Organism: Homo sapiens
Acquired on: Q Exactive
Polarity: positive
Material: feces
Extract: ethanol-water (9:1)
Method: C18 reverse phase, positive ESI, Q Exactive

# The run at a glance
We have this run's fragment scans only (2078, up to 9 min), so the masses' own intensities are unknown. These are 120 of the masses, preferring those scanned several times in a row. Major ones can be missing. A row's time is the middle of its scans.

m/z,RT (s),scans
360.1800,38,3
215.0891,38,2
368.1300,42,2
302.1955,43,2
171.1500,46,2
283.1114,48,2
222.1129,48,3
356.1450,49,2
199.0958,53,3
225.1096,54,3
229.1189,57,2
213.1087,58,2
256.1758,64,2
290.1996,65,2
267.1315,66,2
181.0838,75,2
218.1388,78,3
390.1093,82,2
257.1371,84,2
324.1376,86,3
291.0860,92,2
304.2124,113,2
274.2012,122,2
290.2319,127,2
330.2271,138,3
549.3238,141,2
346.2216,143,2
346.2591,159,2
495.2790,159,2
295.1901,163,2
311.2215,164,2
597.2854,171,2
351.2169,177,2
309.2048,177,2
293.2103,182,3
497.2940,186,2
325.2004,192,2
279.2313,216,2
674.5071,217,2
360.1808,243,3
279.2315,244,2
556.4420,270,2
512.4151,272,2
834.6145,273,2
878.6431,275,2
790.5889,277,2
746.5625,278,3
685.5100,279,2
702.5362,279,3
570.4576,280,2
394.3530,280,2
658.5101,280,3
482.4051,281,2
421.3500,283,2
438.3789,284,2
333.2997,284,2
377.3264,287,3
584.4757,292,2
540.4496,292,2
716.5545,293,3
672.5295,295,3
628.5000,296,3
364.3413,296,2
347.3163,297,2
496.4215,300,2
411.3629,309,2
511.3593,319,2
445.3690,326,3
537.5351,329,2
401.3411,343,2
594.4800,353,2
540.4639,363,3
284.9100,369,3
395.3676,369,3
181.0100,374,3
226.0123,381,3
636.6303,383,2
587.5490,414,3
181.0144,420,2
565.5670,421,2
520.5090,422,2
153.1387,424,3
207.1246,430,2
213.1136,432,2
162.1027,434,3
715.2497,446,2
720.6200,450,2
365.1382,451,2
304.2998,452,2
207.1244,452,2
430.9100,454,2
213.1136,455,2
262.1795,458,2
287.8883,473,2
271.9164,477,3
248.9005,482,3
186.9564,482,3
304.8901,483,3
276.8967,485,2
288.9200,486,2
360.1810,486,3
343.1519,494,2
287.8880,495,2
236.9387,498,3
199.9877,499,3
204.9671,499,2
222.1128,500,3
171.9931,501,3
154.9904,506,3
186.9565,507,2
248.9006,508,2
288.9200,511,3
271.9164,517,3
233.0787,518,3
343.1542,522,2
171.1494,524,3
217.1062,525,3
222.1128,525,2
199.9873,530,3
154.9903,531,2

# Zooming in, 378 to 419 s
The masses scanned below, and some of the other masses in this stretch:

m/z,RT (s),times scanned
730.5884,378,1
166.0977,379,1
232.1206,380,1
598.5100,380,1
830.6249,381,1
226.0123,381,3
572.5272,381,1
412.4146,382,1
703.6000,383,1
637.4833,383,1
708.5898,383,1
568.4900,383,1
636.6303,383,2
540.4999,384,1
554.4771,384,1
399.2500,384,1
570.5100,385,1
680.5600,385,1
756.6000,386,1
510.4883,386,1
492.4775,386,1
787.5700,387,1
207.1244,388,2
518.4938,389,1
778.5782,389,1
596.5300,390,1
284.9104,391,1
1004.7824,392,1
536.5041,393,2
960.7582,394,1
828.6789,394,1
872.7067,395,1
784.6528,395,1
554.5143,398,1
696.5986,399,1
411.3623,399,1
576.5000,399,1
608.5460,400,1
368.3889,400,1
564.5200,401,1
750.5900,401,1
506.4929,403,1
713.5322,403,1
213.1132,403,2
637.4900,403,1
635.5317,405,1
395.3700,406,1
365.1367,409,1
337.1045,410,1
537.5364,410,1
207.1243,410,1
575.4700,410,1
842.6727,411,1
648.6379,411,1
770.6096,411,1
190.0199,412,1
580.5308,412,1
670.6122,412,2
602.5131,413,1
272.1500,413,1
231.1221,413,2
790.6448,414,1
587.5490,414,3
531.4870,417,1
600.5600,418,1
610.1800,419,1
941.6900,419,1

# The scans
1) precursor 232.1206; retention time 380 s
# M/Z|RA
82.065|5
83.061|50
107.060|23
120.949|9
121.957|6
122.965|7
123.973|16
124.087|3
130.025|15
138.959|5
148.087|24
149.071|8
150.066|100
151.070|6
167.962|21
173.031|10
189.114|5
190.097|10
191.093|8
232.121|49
C11H14N5O+; most likely C11H13N5O as [M+H]+. No structure assigned. (p = 0.83).
Assigned peaks:
232.121 = C11H14N5O+ precursor
191.093 = C9H11N4O+
190.097 = C10H12N3O+
189.114 = C10H13N4+
150.066 = C7H8N3O+
149.071 = C8H9N2O+
148.087 = C8H10N3+
107.060 = C6H7N2+
83.061 = C4H7N2+
82.065 = C5H8N+

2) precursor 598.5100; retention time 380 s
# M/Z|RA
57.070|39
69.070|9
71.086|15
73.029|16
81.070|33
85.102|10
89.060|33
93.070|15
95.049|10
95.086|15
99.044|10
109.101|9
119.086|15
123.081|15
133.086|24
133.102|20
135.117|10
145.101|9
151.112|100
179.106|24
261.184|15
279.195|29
Small ions: 151.112 C10H15O+, 145.101 C11H13+, 135.117 C10H15+, 133.102 C10H13+, 123.081 C8H11O+, 119.086 C9H11+, 109.101 C8H13+, 99.044 C5H7O2+, 95.086 C7H11+, 93.070 C7H9+, 89.060 C4H9O2+, 85.102 C6H13+, 81.070 C6H9+, 73.029 C3H5O2+, 71.086 C5H11+, 69.070 C5H9+, 57.070 C4H9+. Possible markers: 89.060 (polyethylene glycol unit).

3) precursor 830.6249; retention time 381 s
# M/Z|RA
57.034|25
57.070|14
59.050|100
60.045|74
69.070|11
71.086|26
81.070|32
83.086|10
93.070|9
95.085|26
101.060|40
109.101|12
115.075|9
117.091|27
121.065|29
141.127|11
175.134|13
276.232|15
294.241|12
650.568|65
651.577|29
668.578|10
Small ions: 109.101 C8H13+, 95.085 C7H11+, 93.070 C7H9+, 83.086 C6H11+, 81.070 C6H9+, 71.086 C5H11+, 69.070 C5H9+, 60.045 C2H6NO+, 59.050 C3H7O+, 57.070 C4H9+, 57.034 C3H5O+.

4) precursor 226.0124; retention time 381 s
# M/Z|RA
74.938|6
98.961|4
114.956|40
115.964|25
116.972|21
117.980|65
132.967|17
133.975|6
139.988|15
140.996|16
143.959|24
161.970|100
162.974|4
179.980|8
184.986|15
Reads as inorganic or metal-containing ion. (p = 0.80)

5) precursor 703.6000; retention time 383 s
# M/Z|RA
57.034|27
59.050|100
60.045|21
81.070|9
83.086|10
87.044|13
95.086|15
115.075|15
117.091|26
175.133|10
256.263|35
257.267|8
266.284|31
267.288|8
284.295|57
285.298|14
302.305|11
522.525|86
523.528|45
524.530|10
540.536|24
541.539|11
Small ions: 95.086 C7H11+, 87.044 C4H7O2+, 83.086 C6H11+, 81.070 C6H9+, 60.045 C2H6NO+, 59.050 C3H7O+, 57.034 C3H5O+.

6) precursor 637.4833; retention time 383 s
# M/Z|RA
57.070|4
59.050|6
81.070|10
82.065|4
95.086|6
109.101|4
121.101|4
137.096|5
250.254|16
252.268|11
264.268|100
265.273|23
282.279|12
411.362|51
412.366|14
Small ions: 95.086 C7H11+, 81.070 C6H9+, 59.050 C3H7O+.

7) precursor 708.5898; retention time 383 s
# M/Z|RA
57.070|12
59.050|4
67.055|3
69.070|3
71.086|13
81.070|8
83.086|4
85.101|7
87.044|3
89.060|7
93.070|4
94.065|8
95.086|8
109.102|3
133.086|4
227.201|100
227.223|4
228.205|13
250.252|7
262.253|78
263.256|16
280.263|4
Small ions: 95.086 C7H11+, 94.065 C6H8N+, 89.060 C4H9O2+, 85.101 C6H13+, 81.070 C6H9+, 71.086 C5H11+, 57.070 C4H9+.

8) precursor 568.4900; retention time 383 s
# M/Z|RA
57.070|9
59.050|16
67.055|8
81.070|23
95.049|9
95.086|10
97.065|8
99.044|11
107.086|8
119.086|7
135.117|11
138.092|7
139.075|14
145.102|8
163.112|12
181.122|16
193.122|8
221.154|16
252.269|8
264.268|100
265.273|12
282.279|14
Small ions: 163.112 C11H15O+, 145.102 C11H13+, 135.117 C10H15+, 119.086 C9H11+, 107.086 C8H11+, 95.086 C7H11+, 81.070 C6H9+, 67.055 C5H7+, 59.050 C3H7O+, 57.070 C4H9+. Tentative formulas, best first: C34H66NO5+ 0.36.

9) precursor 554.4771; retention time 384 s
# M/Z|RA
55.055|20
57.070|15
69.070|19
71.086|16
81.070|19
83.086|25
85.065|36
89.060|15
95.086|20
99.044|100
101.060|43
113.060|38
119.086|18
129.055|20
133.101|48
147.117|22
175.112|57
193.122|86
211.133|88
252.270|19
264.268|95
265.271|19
Tentative formulas, best first: C33H64NO5+ 0.82. If right, neutral C33H60O5, [M+NH4]+. Under C33H64NO5+: peaks explained: 264.268 C18H34N+, 252.270 C17H34N+, 211.133 C12H19O3+, 193.122 C12H17O2+, 175.112 C12H15O+, 147.117 C11H15+, 133.101 C10H13+, 129.055 C6H9O3+, 119.086 C9H11+, 113.060 C6H9O2+, 101.060 C5H9O2+, 99.044 C5H7O2+, 95.086 C7H11+, 85.065 C5H9O+, 83.086 C6H11+, 81.070 C6H9+, 71.086 C5H11+, 69.070 C5H9+, 57.070 C4H9+, 55.055 C4H7+.

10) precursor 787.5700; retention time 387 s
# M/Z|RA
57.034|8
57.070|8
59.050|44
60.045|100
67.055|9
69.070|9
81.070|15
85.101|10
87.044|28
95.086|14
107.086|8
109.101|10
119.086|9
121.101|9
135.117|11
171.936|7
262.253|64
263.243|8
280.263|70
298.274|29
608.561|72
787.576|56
Small ions: 135.117 C10H15+, 121.101 C9H13+, 119.086 C9H11+, 109.101 C8H13+, 107.086 C8H11+, 95.086 C7H11+, 87.044 C4H7O2+, 85.101 C6H13+, 81.070 C6H9+, 69.070 C5H9+, 67.055 C5H7+, 60.045 C2H6NO+, 59.050 C3H7O+, 57.070 C4H9+, 57.034 C3H5O+.

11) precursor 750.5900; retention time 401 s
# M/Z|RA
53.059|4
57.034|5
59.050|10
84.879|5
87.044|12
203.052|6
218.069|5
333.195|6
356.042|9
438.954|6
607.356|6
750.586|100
Best ion formula, uncertain: C42H81NNaO8+. A better scan would help confirm this. (p = 0.68).
Assigned peaks:
750.586 = C42H81NNaO8+ precursor
333.195 = C19H27NO4+•
203.052 = C6H12NaO6+
87.044 = C4H7O2+
59.050 = C3H7O+
57.034 = C3H5O+

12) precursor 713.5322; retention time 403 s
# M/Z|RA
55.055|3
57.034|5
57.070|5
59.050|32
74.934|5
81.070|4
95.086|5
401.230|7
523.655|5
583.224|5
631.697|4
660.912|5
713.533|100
Small ions: 95.086 C7H11+, 81.070 C6H9+, 59.050 C3H7O+, 57.070 C4H9+, 57.034 C3H5O+, 55.055 C4H7+. Tentative formulas, best first: C37H78O10P+ 0.32; C42H74NaO7+ 0.10.

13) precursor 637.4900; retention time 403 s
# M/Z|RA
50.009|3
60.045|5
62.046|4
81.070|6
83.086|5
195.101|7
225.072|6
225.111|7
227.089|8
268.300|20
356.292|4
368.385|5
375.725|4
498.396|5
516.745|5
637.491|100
Small ions: 83.086 C6H11+, 81.070 C6H9+, 60.045 C2H6NO+.

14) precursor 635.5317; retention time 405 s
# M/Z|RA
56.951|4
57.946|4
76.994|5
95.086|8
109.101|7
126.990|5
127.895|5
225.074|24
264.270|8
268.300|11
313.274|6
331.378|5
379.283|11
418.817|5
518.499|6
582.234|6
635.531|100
Small ions: 109.101 C8H13+, 95.086 C7H11+.

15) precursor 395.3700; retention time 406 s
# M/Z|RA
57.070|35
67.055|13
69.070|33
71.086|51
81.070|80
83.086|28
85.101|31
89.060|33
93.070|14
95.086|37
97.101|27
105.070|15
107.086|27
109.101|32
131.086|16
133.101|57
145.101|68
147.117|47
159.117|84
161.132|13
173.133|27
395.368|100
C29H47+; most likely C29H50O2 as [M+H-2H2O]+. No structure assigned. (p = 0.85).
Assigned peaks:
395.368 = C29H47+ precursor
173.133 = C13H17+
161.132 = C12H17+
159.117 = C12H15+
147.117 = C11H15+
145.101 = C11H13+
133.101 = C10H13+
131.086 = C10H11+
109.101 = C8H13+
107.086 = C8H11+
105.070 = C8H9+
97.101 = C7H13+
95.086 = C7H11+
93.070 = C7H9+
85.101 = C6H13+
83.086 = C6H11+
81.070 = C6H9+
71.086 = C5H11+
69.070 = C5H9+
67.055 = C5H7+
57.070 = C4H9+

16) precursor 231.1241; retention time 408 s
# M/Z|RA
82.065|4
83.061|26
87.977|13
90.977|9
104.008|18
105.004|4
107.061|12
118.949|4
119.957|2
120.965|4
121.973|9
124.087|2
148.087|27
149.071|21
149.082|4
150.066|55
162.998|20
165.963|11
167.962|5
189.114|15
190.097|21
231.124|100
The ion is C12H15N4O+. A better scan would help confirm this. (p = 0.95).
Assigned peaks:
231.124 = C12H15N4O+ precursor
190.097 = C10H12N3O+
189.114 = C10H13N4+
150.066 = C7H8N3O+
149.082 = C7H9N4+
149.071 = C8H9N2O+
148.087 = C8H10N3+
107.061 = C6H7N2+
83.061 = C4H7N2+
82.065 = C5H8N+

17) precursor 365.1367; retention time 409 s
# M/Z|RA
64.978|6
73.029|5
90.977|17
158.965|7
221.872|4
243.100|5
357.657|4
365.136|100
Best ion formula, uncertain: C20H22NaO5+. Another ion of the same compound would help confirm this.

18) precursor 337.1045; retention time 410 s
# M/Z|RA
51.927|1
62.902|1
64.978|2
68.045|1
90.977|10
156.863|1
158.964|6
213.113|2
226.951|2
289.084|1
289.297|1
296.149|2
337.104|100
The ion is C18H18NaO5+. Another ion of the same compound would help confirm this.

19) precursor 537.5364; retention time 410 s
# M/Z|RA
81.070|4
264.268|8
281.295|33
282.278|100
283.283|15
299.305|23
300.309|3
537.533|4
Tentatively N-[2-(hexadecanoylamino)ethyl]hexadecanamide, CCCCCCCCCCCCCCCC(=O)NCCNC(=O)CCCCCCCCCCCCCCC or a related isomer (C34H68N2O2, [M+H]+). (p = 0.67). Class: Fatty Acyls.
Assigned peaks:
537.533 = C34H69N2O2+ precursor
299.305 = C18H39N2O+
282.278 = C18H36NO+
281.295 = C18H37N2+
264.268 = C18H34N+

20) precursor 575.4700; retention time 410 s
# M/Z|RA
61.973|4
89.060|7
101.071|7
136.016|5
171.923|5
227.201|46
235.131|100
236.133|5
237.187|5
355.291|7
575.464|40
Small ions: 101.071 C4H9N2O+, 89.060 C4H9O2+.

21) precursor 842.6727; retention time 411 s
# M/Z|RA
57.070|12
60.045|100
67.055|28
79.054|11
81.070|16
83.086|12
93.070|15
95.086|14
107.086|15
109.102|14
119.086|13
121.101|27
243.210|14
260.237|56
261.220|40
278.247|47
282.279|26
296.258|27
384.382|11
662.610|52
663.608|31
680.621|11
Losses from the precursor: C6H10O5 to 680.621, C6H12O6 to 662.610. Small ions: 121.101 C9H13+, 119.086 C9H11+, 109.102 C8H13+, 107.086 C8H11+, 95.086 C7H11+, 93.070 C7H9+, 83.086 C6H11+, 81.070 C6H9+, 79.054 C6H7+, 67.055 C5H7+, 60.045 C2H6NO+, 57.070 C4H9+.

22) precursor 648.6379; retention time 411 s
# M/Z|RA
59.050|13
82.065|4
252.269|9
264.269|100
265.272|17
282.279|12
Small ions: 59.050 C3H7O+. Tentative formulas, best first: C41H82N3O2+ 0.09.

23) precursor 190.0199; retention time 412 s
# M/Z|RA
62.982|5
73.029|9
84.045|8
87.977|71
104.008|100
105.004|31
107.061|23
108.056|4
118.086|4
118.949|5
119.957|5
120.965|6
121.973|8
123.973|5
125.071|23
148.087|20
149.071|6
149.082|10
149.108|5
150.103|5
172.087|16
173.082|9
Not annotated.

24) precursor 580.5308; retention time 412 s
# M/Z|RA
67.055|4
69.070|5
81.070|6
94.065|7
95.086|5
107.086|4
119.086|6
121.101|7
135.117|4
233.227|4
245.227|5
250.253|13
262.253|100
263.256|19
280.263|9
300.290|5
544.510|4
C36H70NO4+; most likely C36H69NO4 as [M+H]+. No structure assigned. (p = 0.99). Class: Fatty Acyls.
Assigned peaks:
544.510 = C36H66NO2+
300.290 = C18H38NO2+
280.263 = C18H34NO+
262.253 = C18H32N+
250.253 = C17H32N+
245.227 = C18H29+
233.227 = C17H29+
135.117 = C10H15+
121.101 = C9H13+
119.086 = C9H11+
95.086 = C7H11+
94.065 = C6H8N+
81.070 = C6H9+
69.070 = C5H9+
67.055 = C5H7+

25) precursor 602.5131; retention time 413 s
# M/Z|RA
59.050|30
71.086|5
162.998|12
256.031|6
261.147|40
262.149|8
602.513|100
Comes out with scan 24, and the two masses fit one molecule, C36H69NO4, as [M+H]+ there and [M+Na]+ here. Probably Cer 36:2;O3, C36H69NO4, as [M+Na]+. Another ion of the same compound would help confirm this. (p = 0.80).
Assigned peaks:
602.513 = C36H69NNaO4+ precursor
261.147 = C14H22NaO3+
71.086 = C5H11+
59.050 = C3H7O+

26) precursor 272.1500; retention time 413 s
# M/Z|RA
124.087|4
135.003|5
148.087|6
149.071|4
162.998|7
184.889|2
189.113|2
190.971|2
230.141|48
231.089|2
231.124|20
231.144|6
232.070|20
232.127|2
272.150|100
Best ion formula, uncertain: C14H18N5O+. Another ion of the same compound would help confirm this. (p = 0.83).
Assigned peaks:
272.150 = C14H18N5O+ precursor
231.124 = C12H15N4O+
230.141 = C12H16N5+
149.071 = C8H9N2O+
148.087 = C8H10N3+
124.087 = C6H10N3+

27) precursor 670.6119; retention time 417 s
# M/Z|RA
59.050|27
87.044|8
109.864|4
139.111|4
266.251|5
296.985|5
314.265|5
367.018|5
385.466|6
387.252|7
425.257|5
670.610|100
Small ions: 87.044 C4H7O2+, 59.050 C3H7O+. Tentative formulas, best first: C44H80NO3+ 0.25.

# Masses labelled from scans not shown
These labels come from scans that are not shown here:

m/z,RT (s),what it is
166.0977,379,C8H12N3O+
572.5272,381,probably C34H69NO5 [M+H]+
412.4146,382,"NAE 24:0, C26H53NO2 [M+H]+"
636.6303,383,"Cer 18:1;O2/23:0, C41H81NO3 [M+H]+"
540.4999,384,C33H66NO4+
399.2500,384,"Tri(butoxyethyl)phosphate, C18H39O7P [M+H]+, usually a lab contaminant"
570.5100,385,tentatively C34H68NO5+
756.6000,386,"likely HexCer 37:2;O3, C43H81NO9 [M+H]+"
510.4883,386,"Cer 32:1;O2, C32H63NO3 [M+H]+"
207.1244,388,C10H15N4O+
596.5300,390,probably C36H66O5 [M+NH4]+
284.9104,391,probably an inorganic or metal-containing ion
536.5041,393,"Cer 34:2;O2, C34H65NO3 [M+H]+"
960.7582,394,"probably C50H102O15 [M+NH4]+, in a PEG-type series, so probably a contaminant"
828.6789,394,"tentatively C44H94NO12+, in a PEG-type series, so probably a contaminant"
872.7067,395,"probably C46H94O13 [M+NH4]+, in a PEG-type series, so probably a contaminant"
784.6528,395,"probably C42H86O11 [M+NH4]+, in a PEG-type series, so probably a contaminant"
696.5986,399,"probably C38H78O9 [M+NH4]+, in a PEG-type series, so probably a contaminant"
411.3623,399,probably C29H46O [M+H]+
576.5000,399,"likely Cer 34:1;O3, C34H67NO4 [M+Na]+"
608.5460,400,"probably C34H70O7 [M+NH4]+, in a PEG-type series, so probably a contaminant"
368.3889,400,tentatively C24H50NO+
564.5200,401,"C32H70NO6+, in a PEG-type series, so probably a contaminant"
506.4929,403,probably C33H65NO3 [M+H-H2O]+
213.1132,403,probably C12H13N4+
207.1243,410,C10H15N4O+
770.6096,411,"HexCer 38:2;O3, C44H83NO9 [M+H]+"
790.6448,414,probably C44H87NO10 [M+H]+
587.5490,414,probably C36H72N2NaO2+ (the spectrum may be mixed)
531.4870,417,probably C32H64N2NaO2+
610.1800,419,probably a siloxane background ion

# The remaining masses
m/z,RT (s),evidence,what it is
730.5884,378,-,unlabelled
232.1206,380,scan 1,probably C11H13N5O [M+H]+
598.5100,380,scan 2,unlabelled
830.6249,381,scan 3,unlabelled
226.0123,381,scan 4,probably an inorganic or metal-containing ion
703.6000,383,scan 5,unlabelled
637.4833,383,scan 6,unlabelled
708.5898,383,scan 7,unlabelled
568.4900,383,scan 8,unlabelled
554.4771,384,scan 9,unlabelled
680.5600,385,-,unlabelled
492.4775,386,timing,probably [M+H-H2O]+ of the molecule that gives 510.4883 (Cer 32:1;O2)
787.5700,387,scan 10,unlabelled
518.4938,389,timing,probably [M+H-H2O]+ of the molecule that gives 536.5041 (Cer 34:2;O2)
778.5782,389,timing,probably [M+Na]+ of the molecule that gives 756.6000 (likely HexCer 37:2;O3)
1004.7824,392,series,"likely a PEG-type polymer or detergent, in a series with steps of C2H4O"
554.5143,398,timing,probably [M+H]+ of the molecule that gives 576.5000 (likely Cer 34:1;O3)
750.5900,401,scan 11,tentatively C42H81NNaO8+
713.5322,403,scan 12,unlabelled
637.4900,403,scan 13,unlabelled
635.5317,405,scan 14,unlabelled
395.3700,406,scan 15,probably C29H50O2 [M+H-2H2O]+
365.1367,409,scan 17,tentatively C20H22NaO5+
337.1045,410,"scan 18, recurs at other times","probably C18H18NaO5+ (perhaps background, or a peak's tail)"
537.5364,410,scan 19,"tentatively N-[2-(hexadecanoylamino)ethyl]hexadecanamide or an isomer, C34H68N2O2 [M+H]+, usually a lab contaminant"
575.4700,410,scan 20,unlabelled
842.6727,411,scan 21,unlabelled
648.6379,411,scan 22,unlabelled
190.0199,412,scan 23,unlabelled
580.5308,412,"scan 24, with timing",probably [M+H]+ of the molecule that gives 602.5131 (likely Cer 36:2;O3)
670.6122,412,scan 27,unlabelled
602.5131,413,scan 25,"likely Cer 36:2;O3, C36H69NO4 [M+Na]+"
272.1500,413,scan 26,tentatively C14H18N5O+
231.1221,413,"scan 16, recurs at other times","probably C12H15N4O+ (perhaps background, or a peak's tail)"
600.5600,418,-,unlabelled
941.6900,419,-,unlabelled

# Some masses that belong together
- At 386 s, 2 masses probably come from one molecule, likely HexCer 37:2;O3 (C43H81NO9): 756.6000 [M+H]+ and 778.5782 [M+Na]+.
- At 386 s, 2 masses probably come from one molecule, Cer 32:1;O2 (C32H63NO3): 510.4883 [M+H]+ and 492.4775 [M+H-H2O]+.
- At 393 s, 2 masses probably come from one molecule, Cer 34:2;O2 (C34H65NO3): 536.5041 [M+H]+ and 518.4938 [M+H-H2O]+.
- At 399 s, 2 masses probably come from one molecule, likely Cer 34:1;O3 (C34H67NO4): 576.5000 [M+Na]+ and 554.5143 [M+H]+.
- At 413 s, 2 masses probably come from one molecule, likely Cer 36:2;O3 (C36H69NO4): 602.5131 [M+Na]+ and 580.5308 [M+H]+.